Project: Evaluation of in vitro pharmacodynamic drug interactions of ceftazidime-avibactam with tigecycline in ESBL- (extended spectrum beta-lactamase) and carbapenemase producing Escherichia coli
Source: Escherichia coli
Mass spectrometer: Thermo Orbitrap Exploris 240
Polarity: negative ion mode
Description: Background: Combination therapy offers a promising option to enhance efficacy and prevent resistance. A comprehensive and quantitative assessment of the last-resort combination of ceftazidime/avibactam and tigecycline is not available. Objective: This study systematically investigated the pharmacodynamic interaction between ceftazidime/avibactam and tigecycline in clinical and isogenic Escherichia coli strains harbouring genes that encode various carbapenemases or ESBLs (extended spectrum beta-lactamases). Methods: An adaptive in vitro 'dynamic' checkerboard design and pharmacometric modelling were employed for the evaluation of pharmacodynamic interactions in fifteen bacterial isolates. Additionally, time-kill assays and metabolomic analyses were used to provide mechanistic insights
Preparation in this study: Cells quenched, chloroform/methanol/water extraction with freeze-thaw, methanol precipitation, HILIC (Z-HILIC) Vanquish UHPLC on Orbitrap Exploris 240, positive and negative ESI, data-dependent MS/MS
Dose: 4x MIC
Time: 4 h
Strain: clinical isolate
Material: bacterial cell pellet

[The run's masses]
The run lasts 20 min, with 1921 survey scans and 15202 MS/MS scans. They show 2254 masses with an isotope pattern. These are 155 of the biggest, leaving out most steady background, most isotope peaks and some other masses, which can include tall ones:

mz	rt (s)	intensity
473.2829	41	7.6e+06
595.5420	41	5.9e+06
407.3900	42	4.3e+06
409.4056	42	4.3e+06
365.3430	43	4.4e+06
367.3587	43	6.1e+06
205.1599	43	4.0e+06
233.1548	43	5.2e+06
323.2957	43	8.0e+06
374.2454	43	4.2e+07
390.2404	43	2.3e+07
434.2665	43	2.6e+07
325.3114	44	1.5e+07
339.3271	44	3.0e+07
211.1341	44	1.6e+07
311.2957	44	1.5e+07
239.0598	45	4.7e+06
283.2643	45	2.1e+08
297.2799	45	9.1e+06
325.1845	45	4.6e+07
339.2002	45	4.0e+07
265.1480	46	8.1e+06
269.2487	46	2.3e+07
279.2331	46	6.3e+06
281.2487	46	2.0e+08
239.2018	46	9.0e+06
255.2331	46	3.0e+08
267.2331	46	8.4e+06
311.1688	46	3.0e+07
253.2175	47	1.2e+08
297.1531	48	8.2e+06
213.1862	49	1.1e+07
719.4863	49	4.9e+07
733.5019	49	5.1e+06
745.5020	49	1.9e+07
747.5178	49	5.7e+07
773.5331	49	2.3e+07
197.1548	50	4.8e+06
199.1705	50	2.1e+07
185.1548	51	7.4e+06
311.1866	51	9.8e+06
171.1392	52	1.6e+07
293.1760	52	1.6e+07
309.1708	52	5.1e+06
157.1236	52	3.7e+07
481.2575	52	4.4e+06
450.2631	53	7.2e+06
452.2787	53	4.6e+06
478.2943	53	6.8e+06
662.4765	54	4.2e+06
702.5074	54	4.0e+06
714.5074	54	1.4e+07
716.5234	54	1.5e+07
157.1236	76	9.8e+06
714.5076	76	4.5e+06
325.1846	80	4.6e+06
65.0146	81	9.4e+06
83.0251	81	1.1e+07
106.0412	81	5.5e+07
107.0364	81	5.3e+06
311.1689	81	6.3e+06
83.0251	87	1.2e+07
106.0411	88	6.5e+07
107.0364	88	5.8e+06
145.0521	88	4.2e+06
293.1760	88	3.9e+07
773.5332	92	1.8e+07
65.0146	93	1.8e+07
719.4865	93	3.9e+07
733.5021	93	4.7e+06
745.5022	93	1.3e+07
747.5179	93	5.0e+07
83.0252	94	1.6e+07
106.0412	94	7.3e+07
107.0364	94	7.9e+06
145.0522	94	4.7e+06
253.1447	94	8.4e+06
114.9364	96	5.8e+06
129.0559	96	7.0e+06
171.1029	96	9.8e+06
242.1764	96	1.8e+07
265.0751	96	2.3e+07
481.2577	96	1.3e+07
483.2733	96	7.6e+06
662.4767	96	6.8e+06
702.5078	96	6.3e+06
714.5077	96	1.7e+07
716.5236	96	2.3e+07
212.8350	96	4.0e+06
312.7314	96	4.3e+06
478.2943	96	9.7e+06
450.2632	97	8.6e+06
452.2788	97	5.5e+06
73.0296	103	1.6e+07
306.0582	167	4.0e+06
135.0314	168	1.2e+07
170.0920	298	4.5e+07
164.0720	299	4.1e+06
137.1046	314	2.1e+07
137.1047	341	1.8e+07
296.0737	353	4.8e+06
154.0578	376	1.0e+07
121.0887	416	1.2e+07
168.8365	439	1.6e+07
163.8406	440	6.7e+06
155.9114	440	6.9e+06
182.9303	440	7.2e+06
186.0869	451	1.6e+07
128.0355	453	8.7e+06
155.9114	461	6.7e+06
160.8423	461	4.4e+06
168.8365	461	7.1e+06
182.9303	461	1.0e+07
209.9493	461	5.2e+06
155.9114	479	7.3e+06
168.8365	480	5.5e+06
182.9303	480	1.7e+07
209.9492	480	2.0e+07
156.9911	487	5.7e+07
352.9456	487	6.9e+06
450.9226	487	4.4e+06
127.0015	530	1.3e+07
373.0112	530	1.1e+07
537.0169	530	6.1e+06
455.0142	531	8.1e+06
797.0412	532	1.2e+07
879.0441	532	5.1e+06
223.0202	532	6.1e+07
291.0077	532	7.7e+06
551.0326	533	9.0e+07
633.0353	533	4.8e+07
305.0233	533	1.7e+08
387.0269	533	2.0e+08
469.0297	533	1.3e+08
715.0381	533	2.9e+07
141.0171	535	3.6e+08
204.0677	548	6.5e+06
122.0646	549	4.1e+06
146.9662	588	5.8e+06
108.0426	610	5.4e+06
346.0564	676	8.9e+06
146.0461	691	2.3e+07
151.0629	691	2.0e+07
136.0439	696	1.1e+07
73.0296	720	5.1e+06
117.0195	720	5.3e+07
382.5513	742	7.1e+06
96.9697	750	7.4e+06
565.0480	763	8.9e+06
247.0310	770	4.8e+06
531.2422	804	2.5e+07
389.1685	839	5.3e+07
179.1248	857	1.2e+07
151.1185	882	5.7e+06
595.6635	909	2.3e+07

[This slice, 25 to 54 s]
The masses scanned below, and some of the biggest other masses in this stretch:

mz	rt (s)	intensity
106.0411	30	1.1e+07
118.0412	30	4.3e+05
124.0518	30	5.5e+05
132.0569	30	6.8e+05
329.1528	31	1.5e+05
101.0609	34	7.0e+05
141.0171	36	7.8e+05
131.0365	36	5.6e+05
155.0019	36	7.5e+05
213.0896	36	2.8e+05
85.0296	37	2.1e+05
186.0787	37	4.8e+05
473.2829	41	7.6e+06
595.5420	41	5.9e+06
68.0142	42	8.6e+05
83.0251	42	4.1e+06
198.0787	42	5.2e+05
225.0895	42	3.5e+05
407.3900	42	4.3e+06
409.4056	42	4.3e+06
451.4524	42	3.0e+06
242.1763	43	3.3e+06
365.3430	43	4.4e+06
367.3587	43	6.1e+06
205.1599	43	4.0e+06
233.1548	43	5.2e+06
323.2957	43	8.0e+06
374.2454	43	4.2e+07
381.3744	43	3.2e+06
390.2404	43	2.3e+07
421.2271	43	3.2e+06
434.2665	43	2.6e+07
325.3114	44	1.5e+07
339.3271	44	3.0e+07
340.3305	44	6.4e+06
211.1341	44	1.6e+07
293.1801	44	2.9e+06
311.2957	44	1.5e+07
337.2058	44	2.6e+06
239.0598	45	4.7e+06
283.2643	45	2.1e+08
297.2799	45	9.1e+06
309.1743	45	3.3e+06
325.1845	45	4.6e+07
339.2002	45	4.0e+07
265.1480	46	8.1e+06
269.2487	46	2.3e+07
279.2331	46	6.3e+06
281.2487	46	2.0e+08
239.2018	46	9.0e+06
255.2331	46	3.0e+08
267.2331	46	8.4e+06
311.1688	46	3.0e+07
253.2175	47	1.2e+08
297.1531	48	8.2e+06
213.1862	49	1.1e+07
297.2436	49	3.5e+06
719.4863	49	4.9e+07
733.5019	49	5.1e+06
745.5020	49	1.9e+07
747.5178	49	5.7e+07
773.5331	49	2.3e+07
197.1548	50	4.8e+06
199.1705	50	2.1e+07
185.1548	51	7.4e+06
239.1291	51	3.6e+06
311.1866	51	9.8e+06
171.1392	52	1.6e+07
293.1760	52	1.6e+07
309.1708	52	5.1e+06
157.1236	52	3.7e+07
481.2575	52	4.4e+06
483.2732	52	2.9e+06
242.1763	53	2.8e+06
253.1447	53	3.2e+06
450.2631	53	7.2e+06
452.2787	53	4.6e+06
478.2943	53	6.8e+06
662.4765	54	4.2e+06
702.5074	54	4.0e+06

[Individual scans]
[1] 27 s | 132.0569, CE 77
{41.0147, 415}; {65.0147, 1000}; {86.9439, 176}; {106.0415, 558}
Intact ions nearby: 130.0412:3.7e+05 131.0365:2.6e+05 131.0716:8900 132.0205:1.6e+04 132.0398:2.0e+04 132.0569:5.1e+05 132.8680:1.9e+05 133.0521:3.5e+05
Likely formula C7H7N3 ([M-H]-, ion C7H6N3-).
Assigned peaks: 65.0147: C3HN2- (C4H5N lost) | 106.0415: C5H4N3- (C2H2 lost)

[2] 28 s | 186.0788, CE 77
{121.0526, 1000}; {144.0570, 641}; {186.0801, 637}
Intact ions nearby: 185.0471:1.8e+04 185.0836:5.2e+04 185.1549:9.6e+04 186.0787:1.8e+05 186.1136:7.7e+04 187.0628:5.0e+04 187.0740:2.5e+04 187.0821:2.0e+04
Likely formula C9H9N5 ([M-H]-, ion C9H8N5-).
Assigned peaks: 121.0526: C5H5N4- (C4H3N lost) | 144.0570: C8H6N3- (CH2N2 lost) | 186.0801: C9H8N5- (precursor)

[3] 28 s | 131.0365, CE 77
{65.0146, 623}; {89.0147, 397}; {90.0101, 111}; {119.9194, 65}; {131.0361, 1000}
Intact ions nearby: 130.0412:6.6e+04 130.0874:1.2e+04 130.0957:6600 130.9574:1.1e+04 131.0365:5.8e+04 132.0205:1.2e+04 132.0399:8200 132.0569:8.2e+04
Composition C6H3N4-; not identified further. Class: Organonitrogen compounds.
Assigned peaks: 65.0146: C3HN2- (C3H2N2 lost) | 90.0101: C4N3- (C2H3N lost) | 131.0361: C6H3N4- (precursor)

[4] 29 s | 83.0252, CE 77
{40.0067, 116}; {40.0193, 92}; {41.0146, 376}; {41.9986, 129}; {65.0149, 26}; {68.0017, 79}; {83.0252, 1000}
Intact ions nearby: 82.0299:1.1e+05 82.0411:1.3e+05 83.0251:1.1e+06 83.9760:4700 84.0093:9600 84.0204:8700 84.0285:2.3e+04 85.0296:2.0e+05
Composition C3H3N2O-; not identified further.
Assigned peaks: 40.0193: C2H2N- (HNCO lost) | 41.9986: CNO- (C2H3N lost) | 65.0149: C3HN2- (H2O lost) | 68.0017: C2N2O-• | 83.0252: C3H3N2O- (precursor)

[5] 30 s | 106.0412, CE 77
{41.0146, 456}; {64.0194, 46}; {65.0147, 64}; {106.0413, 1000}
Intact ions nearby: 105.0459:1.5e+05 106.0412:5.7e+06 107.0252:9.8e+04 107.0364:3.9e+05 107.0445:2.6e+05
Likely formula C5H5N3 ([M-H]-, ion C5H4N3-).
Candidates for C5H5N3 [M-H]-, with the chance of each: 5-ethynyl-1H-imidazol-2-amine, C#Cc1cnc(N)[nH]1 0.11 | CC(CC#N)=NC#N (in silico) 0.04 | something else 0.85
Assigned peaks: 64.0194: C4H2N- (CH2N2 lost) | 65.0147: C3HN2- (C2H3N lost) | 106.0413: C5H4N3- (precursor)

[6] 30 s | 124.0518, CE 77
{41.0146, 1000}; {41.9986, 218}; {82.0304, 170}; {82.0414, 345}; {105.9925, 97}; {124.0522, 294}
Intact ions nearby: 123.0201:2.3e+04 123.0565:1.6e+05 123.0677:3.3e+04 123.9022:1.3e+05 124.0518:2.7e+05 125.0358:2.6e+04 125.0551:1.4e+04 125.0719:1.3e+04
Likely formula C5H7N3O ([M-H]-, ion C5H6N3O-).
Candidates for C5H7N3O [M-H]-, with the chance of each: CC1=NC(=N)NC(=O)C1 (in silico) 0.06 | 6-amino-2-imino-3H-pyridin-4-ol, N=C1CC(O)=CC(N)=N1 0.04 | something else 0.90
Assigned peaks: 41.9986: CNO- (C4H6N2 lost) | 82.0304: C4H4NO- (CH2N2 lost) | 82.0414: C3H4N3- (C2H2O lost) | 124.0522: C5H6N3O- (precursor)

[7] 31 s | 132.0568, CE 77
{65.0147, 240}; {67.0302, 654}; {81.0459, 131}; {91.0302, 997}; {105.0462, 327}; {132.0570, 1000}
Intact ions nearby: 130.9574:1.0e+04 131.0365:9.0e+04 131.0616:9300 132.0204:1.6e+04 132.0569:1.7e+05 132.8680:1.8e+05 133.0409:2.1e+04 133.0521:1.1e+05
Composition C7H6N3-; not identified further.
Assigned peaks: 65.0147: C3HN2- (C4H5N lost) | 67.0302: C3H3N2- (C4H3N lost) | 91.0302: C5H3N2- (C2H3N lost) | 105.0462: C6H5N2- (HCN lost) | 132.0570: C7H6N3- (precursor)

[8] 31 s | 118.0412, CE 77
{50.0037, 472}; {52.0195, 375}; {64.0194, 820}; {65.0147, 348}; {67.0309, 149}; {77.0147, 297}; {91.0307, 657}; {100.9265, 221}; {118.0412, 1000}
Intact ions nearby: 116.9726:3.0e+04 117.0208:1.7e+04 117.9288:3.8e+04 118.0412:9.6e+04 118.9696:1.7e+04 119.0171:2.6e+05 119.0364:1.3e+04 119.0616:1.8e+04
Composition C6H4N3-; not identified further.
Assigned peaks: 50.0037: C3N- (C3H4N2 lost) | 52.0195: C3H2N- (C3H2N2 lost) | 64.0194: C4H2N- (C2H2N2 lost) | 65.0147: C3HN2- (C3H3N lost) | 77.0147: C4HN2- (C2H3N lost) | 91.0307: C5H3N2- (HCN lost) | 118.0412: C6H4N3- (precursor)

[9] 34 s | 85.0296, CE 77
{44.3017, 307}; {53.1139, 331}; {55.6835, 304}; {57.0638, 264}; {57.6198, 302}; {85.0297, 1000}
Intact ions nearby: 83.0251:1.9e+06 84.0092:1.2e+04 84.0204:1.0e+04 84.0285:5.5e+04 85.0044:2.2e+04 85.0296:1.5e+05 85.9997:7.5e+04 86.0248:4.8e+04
Best ion formula, uncertain: C4H5O2-. This scan alone may not settle the call. Some main peaks are unassigned, so the spectrum may be mixed.

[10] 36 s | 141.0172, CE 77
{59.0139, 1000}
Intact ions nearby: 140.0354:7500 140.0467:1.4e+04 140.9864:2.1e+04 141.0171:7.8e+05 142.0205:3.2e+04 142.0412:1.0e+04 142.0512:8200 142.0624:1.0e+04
Best ion formula, uncertain: C4H6NaO4-. This ion alone may not settle the call.
Assigned peaks: 59.0139: C2H3O2- (C2H3NaO2 lost)

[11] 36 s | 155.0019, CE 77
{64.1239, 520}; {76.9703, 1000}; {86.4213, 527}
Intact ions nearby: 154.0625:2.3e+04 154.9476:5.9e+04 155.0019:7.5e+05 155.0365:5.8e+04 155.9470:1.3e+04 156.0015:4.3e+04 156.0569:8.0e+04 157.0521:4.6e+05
Best ion formula, uncertain: C3H7O5S-. This scan alone may not settle the call.

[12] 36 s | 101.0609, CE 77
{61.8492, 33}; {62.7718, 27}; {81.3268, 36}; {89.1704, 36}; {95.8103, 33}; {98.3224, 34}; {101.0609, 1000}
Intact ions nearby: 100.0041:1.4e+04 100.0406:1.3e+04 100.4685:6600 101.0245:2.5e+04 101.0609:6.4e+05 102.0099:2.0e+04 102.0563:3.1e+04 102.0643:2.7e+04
Best ion formula, uncertain: C5H9O2-. This scan alone may not settle the call.

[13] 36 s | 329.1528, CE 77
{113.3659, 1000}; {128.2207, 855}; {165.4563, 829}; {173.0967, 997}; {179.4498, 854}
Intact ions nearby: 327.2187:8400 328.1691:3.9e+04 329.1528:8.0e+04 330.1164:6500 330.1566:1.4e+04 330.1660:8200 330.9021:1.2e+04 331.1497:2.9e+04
Best ion formula, uncertain: C17H26ClO4-. This scan alone may not settle the call. Some main peaks are unassigned, so the spectrum may be mixed.

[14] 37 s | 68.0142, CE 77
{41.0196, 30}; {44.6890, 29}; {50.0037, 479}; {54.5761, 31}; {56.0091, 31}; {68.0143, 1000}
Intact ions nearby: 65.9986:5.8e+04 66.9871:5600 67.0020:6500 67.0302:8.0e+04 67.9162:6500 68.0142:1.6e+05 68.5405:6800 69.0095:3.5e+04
Likely formula C3H3NO ([M-H]-, ion C3H2NO-).
Candidates for C3H3NO [M-H]-, with the chance of each: 2-aminocycloprop-2-en-1-one, Nc1cc1=O 0.07 | Propiolamide, C#CC(N)=O 0.06 | 2-hydroxyprop-2-enenitrile, C=C(O)C#N 0.03 | something else 0.84
Assigned peaks: 50.0037: C3N- (H2O lost) | 68.0143: C3H2NO- (precursor)

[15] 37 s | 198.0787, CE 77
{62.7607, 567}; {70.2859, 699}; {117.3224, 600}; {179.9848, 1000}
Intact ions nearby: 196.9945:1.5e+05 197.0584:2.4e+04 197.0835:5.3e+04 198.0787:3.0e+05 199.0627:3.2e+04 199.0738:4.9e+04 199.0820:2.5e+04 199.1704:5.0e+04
Composition C10H8N5-; not identified further. This scan alone may not settle the call. Some main peaks are unassigned, so the spectrum may be mixed.

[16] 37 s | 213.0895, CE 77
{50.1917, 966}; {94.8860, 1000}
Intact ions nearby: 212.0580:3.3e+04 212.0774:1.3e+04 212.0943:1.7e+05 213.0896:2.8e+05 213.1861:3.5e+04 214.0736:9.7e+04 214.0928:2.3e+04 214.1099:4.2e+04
Best ion formula, uncertain: C10H9N6-. This scan alone may not settle the call. Some main peaks are unassigned, so the spectrum may be mixed.

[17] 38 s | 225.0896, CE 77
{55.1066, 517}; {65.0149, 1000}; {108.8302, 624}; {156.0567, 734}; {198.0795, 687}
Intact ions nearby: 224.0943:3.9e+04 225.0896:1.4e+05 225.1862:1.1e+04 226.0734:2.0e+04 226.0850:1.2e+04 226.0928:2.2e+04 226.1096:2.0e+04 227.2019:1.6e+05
Likely formula C11H10N6 ([M-H]-, ion C11H9N6-).
Candidates for C11H10N6 [M-H]-, with the chance of each: 8-(5-methyl-2-pyridinyl)-7H-purin-2-amine, Cc1ccc(-c2nc3nc(N)ncc3[nH]2)nc1 0.06 | 1-(2-methyl-4-pyridinyl)pyrazolo[3,4-d]pyrimidin-4-amine, Cc1cc(-n2ncc3c(N)ncnc32)ccn1 0.04 | 3-(3-aminophenyl)-2H-pyrazolo[3,4-d]pyrimidin-4-amine, Nc1cccc(-c2[nH]nc3ncnc(N)c23)c1 0.03 | something else 0.87
Assigned peaks: 65.0149: C3HN2- | 156.0567: C9H6N3- (C2H3N3 lost) | 198.0795: C10H8N5- (HCN lost)

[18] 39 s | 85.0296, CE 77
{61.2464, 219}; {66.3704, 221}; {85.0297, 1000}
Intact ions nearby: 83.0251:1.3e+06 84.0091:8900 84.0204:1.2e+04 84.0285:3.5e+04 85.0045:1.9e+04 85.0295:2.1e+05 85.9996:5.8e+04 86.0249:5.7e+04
Best ion formula, uncertain: C4H5O2-. This scan alone may not settle the call.

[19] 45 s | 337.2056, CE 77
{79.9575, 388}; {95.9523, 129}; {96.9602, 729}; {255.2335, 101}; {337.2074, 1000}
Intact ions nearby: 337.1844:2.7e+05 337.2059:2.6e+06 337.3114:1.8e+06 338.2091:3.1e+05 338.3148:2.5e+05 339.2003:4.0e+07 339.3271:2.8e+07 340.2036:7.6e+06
[M-H]- of C16H34O5S; probably 2-tetradecoxyethyl hydrogen sulfate, CCCCCCCCCCCCCCOCCOS(=O)(=O)O or a near isomer. Class: Organic sulfuric acids and derivatives.
Assigned peaks: 96.9602: HO4S- | 255.2335: C16H31O2- (H2O3S lost) | 337.2074: C16H33O5S- (precursor)

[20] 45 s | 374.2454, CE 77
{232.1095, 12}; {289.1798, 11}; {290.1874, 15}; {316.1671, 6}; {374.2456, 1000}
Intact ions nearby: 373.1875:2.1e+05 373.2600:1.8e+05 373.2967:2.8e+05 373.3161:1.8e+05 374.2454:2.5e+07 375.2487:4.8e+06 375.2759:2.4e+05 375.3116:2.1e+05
Tentatively CC(C)(C)C(=O)Nc1cc(NC(=O)C(C)(C)C)cc(NC(=O)C(C)(C)C)c1 (C21H33N3O3, [M-H]-). Class: Benzene and substituted derivatives.
Candidates for C21H33N3O3 [M-H]-, with the chance of each: CC(C)(C)C(=O)Nc1cc(NC(=O)C(C)(C)C)cc(NC(=O)C(C)(C)C)c1 0.55 | something else 0.45
Assigned peaks: 232.1095: C12H14N3O2- | 289.1798: C16H23N3O2-• | 290.1874: C16H24N3O2- (C5H8O lost) | 316.1671: C17H22N3O3- (C4H10 lost) | 374.2456: C21H32N3O3- (precursor)

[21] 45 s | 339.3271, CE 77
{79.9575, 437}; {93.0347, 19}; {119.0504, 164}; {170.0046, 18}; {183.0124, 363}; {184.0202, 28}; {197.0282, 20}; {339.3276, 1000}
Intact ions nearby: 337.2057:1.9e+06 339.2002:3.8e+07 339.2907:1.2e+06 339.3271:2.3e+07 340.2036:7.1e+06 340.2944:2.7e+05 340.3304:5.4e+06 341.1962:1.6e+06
Best ion formula, uncertain: C22H43O2-. May be an in-source fragment. The spectrum may be mixed.

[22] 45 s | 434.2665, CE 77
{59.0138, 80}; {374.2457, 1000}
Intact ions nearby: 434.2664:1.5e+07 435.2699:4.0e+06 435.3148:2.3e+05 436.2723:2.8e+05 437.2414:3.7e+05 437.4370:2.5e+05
Elutes with scan 20, and together they fit one molecule, C21H33N3O3, as [M-H]- there and [M+CH3COO]- here. The ion is then C23H36N3O5-.
Assigned peaks: 59.0138: C2H3O2- | 374.2457: C21H32N3O3- (C2H4O2 lost)

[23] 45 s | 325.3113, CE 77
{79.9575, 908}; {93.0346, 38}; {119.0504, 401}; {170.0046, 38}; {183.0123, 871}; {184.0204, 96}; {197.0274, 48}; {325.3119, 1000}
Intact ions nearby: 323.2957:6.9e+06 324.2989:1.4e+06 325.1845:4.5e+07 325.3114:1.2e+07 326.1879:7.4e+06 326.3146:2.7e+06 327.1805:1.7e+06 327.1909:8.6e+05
Best ion formula, uncertain: C21H41O2-. The spectrum may be mixed.

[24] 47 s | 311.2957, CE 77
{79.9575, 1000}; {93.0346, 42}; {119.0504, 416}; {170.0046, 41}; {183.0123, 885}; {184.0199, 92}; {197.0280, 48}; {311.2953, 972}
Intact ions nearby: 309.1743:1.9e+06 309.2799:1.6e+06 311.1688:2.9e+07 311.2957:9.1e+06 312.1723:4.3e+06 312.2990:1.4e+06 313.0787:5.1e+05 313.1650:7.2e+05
Likely formula C20H40O2 ([M-H]-, ion C20H39O2-). The spectrum may be mixed.

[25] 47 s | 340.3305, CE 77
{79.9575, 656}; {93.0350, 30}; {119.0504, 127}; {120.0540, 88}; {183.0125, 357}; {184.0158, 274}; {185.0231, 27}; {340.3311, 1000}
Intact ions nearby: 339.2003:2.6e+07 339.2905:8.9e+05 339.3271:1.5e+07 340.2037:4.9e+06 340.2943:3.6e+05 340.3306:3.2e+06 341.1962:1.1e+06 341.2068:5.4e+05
Best ion formula, uncertain: C22H43O2-. The selected precursor is its M+1 isotope peak. The spectrum may be mixed.

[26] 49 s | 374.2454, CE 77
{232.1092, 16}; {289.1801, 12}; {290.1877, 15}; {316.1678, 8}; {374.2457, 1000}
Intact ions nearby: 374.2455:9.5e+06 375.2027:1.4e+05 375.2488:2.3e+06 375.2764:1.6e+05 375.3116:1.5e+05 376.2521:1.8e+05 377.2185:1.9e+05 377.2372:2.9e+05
Tentatively CC(C)(C)C(=O)Nc1cc(NC(=O)C(C)(C)C)cc(NC(=O)C(C)(C)C)c1 (C21H33N3O3, [M-H]-). Class: Benzene and substituted derivatives.
Candidates for C21H33N3O3 [M-H]-, with the chance of each: CC(C)(C)C(=O)Nc1cc(NC(=O)C(C)(C)C)cc(NC(=O)C(C)(C)C)c1 0.55 | something else 0.45
Assigned peaks: 232.1092: C12H14N3O2- | 289.1801: C16H23N3O2-• | 290.1877: C16H24N3O2- (C5H8O lost) | 316.1678: C17H22N3O3- (C4H10 lost) | 374.2457: C21H32N3O3- (precursor)

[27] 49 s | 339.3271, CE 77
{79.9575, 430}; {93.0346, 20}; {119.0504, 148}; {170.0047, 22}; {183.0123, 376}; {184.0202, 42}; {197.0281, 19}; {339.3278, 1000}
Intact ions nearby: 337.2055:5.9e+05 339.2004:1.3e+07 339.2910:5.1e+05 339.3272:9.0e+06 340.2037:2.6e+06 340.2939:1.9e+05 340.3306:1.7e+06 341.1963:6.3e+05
Best ion formula, uncertain: C22H43O2-. The spectrum may be mixed.

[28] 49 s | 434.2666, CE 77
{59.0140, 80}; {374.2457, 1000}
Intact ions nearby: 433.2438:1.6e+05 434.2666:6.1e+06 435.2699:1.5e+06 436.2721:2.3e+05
Elutes with scan 20, and the two masses fit one molecule, C21H33N3O3, as [M-H]- there and [M+CH3COO]- here. The ion is then C23H36N3O5-.
Candidates for C21H33N3O3 [M+CH3COO]-, with the chance of each: CC(C)(C)C(=O)Nc1cc(NC(=O)C(C)(C)C)cc(NC(=O)C(C)(C)C)c1 0.49 | N-[3,5-bis(3-methylbutanoylamino)phenyl]-3-methylbutanamide, CC(C)CC(=O)Nc1cc(NC(=O)CC(C)C)cc(NC(=O)CC(C)C)c1 0.04 | something else 0.47
Assigned peaks: 59.0140: C2H3O2- | 374.2457: C21H32N3O3- (C2H4O2 lost)

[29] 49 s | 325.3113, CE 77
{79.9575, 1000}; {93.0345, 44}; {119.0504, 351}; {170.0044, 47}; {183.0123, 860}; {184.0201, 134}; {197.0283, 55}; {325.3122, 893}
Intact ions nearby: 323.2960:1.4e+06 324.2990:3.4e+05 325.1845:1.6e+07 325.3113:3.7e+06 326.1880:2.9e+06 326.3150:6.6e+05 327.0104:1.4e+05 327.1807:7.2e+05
Best ion formula, uncertain: C21H41O2-. The spectrum may be mixed.

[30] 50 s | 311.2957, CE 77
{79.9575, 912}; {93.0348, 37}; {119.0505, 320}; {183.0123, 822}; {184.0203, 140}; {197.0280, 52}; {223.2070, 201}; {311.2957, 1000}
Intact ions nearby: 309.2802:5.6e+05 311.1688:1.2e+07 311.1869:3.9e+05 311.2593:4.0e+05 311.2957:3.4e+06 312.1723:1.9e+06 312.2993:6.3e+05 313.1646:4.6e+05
Likely formula C20H40O2 ([M-H]-, ion C20H39O2-). The spectrum may be mixed.

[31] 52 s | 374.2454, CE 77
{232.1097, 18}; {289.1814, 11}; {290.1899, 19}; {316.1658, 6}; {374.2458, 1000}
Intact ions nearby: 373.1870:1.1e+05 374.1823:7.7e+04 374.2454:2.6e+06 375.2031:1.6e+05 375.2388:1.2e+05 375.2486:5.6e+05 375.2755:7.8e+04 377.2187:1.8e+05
Tentatively CC(C)(C)C(=O)Nc1cc(NC(=O)C(C)(C)C)cc(NC(=O)C(C)(C)C)c1 (C21H33N3O3, [M-H]-). Class: Benzene and substituted derivatives.
Candidates for C21H33N3O3 [M-H]-, with the chance of each: CC(C)(C)C(=O)Nc1cc(NC(=O)C(C)(C)C)cc(NC(=O)C(C)(C)C)c1 0.55 | something else 0.45
Assigned peaks: 232.1097: C12H14N3O2- | 289.1814: C18H25O3- (C3H7N3 lost) | 290.1899: C18H26O3-• | 374.2458: C21H32N3O3- (precursor)

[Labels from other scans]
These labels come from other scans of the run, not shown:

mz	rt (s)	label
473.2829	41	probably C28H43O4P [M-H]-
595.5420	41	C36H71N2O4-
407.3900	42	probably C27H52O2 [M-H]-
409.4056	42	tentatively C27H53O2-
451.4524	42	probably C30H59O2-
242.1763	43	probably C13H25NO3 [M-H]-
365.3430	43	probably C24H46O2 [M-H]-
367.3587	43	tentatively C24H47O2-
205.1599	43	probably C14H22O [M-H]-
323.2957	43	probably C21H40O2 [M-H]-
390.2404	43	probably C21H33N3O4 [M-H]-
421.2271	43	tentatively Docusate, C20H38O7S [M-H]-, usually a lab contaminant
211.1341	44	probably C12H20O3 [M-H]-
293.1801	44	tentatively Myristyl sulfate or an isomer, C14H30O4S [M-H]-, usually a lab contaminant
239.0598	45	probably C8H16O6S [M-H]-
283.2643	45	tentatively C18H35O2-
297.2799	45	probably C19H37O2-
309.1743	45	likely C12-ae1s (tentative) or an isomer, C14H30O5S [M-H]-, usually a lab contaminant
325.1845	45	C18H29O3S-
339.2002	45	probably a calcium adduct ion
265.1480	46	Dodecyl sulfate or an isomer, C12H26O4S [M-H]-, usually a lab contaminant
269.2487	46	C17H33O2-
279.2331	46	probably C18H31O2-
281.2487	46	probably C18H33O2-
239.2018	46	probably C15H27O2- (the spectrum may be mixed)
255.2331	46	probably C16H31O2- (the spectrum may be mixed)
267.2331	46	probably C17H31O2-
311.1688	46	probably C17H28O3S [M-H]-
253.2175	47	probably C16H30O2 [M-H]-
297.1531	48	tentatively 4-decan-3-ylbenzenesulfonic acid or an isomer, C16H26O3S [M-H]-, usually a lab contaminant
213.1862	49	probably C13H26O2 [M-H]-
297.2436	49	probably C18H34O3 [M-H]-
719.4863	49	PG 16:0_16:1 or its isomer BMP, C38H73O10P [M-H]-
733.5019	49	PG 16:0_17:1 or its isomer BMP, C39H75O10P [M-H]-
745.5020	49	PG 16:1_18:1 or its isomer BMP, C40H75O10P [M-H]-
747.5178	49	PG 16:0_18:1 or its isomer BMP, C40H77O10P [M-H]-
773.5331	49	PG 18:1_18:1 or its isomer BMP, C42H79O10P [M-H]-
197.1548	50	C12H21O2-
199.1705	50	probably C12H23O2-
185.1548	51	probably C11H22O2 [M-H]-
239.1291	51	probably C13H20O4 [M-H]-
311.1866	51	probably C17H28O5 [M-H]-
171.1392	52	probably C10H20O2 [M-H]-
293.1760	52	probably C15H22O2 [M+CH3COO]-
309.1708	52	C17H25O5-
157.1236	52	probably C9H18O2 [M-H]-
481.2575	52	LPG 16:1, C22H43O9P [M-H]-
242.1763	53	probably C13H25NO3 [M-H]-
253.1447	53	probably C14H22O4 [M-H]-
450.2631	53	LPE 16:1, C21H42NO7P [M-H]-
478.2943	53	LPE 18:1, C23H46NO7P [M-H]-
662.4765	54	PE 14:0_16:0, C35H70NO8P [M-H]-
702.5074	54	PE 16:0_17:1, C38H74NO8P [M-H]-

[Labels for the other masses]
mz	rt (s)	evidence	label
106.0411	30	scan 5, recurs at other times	probably C5H5N3 [M-H]- (perhaps background, or a peak's tail)
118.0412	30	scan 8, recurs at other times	C6H4N3- (perhaps background, or a peak's tail)
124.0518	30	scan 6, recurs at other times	probably C5H7N3O [M-H]- (perhaps background, or a peak's tail)
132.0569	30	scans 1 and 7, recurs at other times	probably C7H7N3 [M-H]- (perhaps background, or a peak's tail)
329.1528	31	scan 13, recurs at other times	tentatively C17H26ClO4- (the spectrum may be mixed) (perhaps background, or a peak's tail)
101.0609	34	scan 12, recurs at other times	tentatively C5H9O2- (perhaps background, or a peak's tail)
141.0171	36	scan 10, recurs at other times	tentatively C4H6NaO4- (perhaps background, or a peak's tail)
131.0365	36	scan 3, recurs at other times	C6H3N4- (perhaps background, or a peak's tail)
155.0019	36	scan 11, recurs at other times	tentatively C3H7O5S- (perhaps background, or a peak's tail)
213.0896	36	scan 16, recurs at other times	tentatively C10H9N6- (the spectrum may be mixed) (perhaps background, or a peak's tail)
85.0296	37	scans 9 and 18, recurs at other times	tentatively C4H5O2- (the spectrum may be mixed) (perhaps background, or a peak's tail)
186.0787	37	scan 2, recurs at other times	probably C9H9N5 [M-H]- (perhaps background, or a peak's tail)
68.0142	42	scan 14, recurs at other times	probably C3H3NO [M-H]- (perhaps background, or a peak's tail)
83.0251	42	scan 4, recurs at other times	C3H3N2O- (perhaps background, or a peak's tail)
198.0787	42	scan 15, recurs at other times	probably C10H8N5- (the spectrum may be mixed) (perhaps background, or a peak's tail)
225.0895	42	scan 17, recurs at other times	probably C11H10N6 [M-H]- (perhaps background, or a peak's tail)
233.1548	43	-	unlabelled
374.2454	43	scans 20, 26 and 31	tentatively CC(C)(C)C(=O)Nc1cc(NC(=O)C(C)(C)C)cc(NC(=O)C(C)(C)C)c1, C21H33N3O3 [M-H]-, usually a lab contaminant
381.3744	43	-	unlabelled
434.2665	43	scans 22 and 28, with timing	probably [M+CH3COO]- of the molecule that gives 374.2454 (C21H33N3O3), usually a lab contaminant
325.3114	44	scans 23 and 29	tentatively C21H41O2- (the spectrum may be mixed)
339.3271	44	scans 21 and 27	tentatively C22H43O2- (the spectrum may be mixed)
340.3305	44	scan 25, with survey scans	probably an isotope peak of 339.3271
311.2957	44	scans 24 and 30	probably C20H40O2 [M-H]- (the spectrum may be mixed)
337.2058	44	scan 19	likely 2-tetradecoxyethyl hydrogen sulfate or an isomer, C16H34O5S [M-H]-, usually a lab contaminant
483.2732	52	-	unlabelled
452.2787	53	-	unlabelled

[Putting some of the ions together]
- At 43 s, 2 masses probably come from one molecule, tentatively CC(C)(C)C(=O)Nc1cc(NC(=O)C(C)(C)C)cc(NC(=O)C(C)(C)C)c1 (C21H33N3O3), usually a lab contaminant: 374.2454 [M-H]- and 434.2665 [M+CH3COO]-.